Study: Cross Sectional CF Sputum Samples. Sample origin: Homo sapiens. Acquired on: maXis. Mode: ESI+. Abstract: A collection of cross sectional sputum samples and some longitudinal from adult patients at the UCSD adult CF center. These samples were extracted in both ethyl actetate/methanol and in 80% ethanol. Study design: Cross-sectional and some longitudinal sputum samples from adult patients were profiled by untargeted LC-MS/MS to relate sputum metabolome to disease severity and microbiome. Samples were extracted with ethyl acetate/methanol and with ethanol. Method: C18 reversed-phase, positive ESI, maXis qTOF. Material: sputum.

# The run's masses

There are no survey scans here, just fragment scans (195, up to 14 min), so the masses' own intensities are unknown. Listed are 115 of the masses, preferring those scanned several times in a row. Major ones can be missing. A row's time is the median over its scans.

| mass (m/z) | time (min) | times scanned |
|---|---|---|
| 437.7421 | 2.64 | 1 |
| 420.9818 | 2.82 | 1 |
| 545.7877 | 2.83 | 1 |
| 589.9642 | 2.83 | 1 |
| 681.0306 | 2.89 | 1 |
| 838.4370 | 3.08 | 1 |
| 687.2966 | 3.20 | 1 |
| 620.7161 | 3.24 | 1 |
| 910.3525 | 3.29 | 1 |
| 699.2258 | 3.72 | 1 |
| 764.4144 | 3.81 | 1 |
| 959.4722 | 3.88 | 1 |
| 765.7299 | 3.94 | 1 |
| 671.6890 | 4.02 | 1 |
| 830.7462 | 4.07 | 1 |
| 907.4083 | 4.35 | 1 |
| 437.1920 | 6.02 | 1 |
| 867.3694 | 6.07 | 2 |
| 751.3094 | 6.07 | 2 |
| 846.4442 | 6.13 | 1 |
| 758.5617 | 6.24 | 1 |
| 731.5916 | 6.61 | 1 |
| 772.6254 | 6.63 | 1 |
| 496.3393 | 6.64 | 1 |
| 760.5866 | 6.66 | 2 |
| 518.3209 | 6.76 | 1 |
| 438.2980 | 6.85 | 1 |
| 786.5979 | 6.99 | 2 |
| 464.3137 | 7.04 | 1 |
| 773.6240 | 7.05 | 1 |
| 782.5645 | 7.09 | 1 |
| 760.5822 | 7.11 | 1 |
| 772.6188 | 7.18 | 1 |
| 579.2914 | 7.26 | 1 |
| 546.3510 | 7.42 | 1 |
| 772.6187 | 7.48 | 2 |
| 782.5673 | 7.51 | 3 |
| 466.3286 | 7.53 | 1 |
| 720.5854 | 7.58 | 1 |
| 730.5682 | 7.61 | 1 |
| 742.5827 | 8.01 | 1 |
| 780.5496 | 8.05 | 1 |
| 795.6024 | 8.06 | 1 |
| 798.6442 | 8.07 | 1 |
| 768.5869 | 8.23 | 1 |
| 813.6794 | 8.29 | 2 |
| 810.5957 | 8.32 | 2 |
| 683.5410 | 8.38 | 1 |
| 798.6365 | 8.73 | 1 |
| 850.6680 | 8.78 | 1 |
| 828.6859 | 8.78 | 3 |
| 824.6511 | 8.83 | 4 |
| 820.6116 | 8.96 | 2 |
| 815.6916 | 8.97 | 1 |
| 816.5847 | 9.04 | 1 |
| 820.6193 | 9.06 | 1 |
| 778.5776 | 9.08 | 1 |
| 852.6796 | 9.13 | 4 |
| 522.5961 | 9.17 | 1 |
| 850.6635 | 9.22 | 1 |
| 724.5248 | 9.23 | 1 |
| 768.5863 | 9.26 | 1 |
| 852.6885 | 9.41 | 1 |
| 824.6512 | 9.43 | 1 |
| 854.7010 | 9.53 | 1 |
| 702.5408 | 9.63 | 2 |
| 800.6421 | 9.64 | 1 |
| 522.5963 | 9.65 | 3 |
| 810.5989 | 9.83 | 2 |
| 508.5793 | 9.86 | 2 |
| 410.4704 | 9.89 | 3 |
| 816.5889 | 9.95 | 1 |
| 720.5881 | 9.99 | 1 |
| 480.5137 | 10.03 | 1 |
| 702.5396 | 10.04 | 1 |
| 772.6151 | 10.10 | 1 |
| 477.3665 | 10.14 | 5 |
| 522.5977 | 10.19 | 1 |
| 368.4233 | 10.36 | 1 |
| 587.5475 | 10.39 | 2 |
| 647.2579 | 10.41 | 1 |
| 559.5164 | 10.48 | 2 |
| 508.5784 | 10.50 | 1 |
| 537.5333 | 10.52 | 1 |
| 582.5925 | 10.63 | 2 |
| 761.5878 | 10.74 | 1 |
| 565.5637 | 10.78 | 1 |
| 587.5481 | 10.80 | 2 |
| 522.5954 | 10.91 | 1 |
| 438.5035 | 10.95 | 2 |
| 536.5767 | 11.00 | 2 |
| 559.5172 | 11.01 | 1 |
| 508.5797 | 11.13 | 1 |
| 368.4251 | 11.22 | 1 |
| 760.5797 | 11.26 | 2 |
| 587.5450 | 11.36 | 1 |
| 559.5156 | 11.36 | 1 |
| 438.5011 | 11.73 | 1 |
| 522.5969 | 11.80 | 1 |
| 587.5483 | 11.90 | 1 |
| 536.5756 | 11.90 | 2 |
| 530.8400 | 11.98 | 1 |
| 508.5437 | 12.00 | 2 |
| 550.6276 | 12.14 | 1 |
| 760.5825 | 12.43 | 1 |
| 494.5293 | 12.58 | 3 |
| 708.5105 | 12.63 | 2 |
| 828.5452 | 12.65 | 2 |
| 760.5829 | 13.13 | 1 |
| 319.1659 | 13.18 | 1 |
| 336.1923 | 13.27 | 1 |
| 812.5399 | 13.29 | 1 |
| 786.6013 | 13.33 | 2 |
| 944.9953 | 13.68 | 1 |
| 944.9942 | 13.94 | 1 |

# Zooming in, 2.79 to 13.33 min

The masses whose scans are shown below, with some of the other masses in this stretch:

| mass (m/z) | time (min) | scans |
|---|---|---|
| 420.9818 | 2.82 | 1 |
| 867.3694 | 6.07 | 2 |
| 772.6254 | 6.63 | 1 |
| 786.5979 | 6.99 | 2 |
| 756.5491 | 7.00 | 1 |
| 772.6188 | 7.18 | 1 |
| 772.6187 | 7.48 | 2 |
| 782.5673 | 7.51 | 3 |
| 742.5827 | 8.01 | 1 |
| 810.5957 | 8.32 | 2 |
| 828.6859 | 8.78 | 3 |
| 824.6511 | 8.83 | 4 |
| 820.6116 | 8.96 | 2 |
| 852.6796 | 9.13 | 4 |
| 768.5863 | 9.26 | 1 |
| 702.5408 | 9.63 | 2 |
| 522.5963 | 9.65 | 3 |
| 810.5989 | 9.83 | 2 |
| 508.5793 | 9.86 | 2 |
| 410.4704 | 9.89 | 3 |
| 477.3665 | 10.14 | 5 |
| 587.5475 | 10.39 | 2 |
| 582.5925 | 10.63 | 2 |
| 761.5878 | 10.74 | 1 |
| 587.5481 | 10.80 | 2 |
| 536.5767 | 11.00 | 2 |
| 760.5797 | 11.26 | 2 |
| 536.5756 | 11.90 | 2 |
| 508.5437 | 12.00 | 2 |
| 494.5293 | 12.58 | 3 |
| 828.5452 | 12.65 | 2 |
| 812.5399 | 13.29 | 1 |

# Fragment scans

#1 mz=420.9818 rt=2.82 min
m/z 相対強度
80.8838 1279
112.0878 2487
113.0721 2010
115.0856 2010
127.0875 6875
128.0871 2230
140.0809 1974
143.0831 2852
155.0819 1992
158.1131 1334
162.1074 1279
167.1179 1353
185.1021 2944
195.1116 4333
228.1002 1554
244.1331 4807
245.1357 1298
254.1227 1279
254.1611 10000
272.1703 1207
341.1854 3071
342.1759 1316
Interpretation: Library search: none. No formula scored well. Fragments with one fitting formula: 127.0875 C6H11N2O+, 115.0856 C5H11N2O+.

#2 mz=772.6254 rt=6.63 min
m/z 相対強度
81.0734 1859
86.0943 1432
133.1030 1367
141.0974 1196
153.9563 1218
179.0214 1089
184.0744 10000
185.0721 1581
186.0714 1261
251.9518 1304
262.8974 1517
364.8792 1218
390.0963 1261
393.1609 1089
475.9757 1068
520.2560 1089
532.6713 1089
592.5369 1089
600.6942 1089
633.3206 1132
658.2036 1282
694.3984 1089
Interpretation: Best ion formula, uncertain: C44H87NO7P+. This scan alone may not settle the call.

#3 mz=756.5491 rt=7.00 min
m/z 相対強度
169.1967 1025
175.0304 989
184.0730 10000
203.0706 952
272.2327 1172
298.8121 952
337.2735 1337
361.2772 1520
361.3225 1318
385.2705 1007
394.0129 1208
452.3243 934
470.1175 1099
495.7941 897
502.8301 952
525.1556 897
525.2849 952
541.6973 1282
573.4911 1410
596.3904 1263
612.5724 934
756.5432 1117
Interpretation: Level 3: PC 34:3 | C42H78NO8P | [M+H]+.
Peak formulas, by exact mass:
- 203.0706: C12H11O3+
- 337.2735: C21H37O3+
- 361.2772: C26H35N+•
- 385.2705: C18H42O6P+
- 612.5724: C41H74NO2+

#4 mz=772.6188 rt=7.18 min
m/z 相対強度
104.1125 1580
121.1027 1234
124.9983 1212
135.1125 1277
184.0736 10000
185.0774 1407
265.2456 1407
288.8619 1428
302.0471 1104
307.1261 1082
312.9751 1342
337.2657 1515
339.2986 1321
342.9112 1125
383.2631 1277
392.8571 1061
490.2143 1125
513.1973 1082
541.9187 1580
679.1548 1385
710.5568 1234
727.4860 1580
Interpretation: Level 3: PC O-36:2 | C44H86NO7P | [M+H]+.
Peak formulas, by exact mass:
- 710.5568: C42H79O6P+•

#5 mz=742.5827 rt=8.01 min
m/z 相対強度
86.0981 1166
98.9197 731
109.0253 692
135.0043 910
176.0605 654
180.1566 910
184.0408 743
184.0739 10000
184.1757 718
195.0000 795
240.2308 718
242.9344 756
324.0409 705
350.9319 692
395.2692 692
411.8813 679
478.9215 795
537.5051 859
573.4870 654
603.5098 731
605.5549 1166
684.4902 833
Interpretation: Best ion formula, uncertain: C41H81N3O6P+.
Peak formulas, by exact mass:
- 240.2308: C15H30NO+
- 537.5051: C38H65O+

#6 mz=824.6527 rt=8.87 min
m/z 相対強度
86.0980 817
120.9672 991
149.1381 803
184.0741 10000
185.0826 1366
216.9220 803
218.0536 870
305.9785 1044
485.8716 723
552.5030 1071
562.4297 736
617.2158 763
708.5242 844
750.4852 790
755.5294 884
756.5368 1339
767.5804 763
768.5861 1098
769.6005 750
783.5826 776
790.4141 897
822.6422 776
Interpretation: Lipid: PC O-40:4 (C48H90NO7P, [M+H]+). Only the total of carbons and double bonds is known.
Peak formulas, by exact mass:
- 185.0826: C12H11NO+•
- 768.5861: C44H83NO7P+

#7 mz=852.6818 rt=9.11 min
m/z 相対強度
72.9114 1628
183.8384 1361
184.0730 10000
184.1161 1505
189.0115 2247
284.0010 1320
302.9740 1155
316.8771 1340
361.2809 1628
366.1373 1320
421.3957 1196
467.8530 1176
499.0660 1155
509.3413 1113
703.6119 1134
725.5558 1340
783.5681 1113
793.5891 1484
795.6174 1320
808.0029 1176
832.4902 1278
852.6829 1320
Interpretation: Level 3: PC O-42:4 | C50H94NO7P | [M+H]+.
Peak formulas, by exact mass:
- 509.3413: C29H50O5P+
- 703.6119: C45H84O3P+
- 795.6174: C46H86NO7P+•
- 852.6829: precursor

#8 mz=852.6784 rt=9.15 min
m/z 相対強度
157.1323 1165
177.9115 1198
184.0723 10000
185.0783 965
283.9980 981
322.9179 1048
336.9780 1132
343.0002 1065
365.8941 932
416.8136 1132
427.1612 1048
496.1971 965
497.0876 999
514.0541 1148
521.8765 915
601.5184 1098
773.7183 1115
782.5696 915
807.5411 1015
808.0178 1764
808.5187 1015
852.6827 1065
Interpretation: ether phosphatidylcholine; PC O-42:4; C50H94NO7P; [M+H]+.
Peak formulas, by exact mass:
- 601.5184: C39H69O4+
- 852.6827: precursor

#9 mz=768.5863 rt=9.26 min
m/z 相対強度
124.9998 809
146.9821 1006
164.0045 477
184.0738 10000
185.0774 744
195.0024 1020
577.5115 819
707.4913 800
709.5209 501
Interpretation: Probably PC O-36:4, C44H82NO7P, as [M+H]+.
Peak formulas, by exact mass:
- 124.9998: C2H6O4P+
- 709.5209: C41H74O7P+

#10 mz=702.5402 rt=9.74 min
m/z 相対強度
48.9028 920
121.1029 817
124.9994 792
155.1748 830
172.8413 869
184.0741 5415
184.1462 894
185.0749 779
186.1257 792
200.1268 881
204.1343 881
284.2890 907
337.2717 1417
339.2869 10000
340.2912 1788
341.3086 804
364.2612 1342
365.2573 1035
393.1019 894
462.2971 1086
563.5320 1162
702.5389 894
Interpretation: Best ion formula, uncertain: C39H77NO7P+. Class: Glycerophospholipids.
Peak formulas, by exact mass:
- 124.9994: C2H6O4P+
- 200.1268: C10H18NO3+
- 337.2717: C21H37O3+
- 339.2869: C21H39O3+
- 365.2573: C21H35NO4+•
- 462.2971: C23H45NO6P+
- 702.5389: precursor

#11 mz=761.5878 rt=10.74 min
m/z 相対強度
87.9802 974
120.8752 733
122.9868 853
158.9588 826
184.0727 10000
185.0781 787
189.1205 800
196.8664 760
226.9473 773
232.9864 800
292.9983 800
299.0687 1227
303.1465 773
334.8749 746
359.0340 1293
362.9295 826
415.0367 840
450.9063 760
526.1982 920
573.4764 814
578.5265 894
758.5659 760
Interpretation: Tentatively the lipid PC 34:1 (C42H82NO8P, [M+H]+). What was isolated is the M+1 isotope of that ion.

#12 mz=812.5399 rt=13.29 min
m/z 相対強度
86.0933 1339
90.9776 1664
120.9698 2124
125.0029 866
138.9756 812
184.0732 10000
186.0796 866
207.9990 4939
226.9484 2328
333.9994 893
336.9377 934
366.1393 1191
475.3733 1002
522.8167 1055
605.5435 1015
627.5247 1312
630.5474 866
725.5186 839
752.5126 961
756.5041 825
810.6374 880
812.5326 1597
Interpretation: Best ion formula, uncertain: C44H79NO10P+. Class: Glycerophospholipids.
Peak formulas, by exact mass:
- 630.5474: C40H72NO4+

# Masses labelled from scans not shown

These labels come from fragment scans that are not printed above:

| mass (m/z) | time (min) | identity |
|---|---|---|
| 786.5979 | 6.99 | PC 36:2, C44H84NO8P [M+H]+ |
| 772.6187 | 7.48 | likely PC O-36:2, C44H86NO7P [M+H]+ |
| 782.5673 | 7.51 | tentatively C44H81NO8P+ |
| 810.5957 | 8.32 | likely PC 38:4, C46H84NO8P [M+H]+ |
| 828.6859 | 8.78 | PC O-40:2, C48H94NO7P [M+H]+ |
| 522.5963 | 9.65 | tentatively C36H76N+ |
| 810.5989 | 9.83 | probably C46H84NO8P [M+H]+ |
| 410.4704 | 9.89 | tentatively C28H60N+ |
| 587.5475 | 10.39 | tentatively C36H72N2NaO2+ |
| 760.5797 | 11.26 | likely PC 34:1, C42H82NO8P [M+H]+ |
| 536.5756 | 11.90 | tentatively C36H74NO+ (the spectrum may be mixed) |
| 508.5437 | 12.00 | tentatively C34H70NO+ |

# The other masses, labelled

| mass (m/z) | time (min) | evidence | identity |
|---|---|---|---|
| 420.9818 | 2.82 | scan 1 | not assigned |
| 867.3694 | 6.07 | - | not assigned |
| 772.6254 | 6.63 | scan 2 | tentatively C44H87NO7P+ |
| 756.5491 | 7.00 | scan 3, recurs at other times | PC 34:3, C42H78NO8P [M+H]+ (perhaps background, or a peak's tail) |
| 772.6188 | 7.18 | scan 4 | PC O-36:2, C44H86NO7P [M+H]+ |
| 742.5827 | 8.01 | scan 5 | tentatively C41H81N3O6P+ |
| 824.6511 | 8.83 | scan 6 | PC O-40:4, C48H90NO7P [M+H]+ |
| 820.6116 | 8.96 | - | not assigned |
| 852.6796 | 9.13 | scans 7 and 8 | PC O-42:4, C50H94NO7P [M+H]+ |
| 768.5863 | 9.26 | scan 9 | likely PC O-36:4, C44H82NO7P [M+H]+ |
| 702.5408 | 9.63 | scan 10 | tentatively C39H77NO7P+ |
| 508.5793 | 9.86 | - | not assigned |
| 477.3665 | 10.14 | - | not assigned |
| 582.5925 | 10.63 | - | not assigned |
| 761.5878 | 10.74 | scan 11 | perhaps an isotope peak of C42H83NO8P+ |
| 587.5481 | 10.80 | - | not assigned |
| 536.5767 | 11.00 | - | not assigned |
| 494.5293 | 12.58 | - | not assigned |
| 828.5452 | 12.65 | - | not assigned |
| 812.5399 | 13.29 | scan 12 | tentatively C44H79NO10P+ |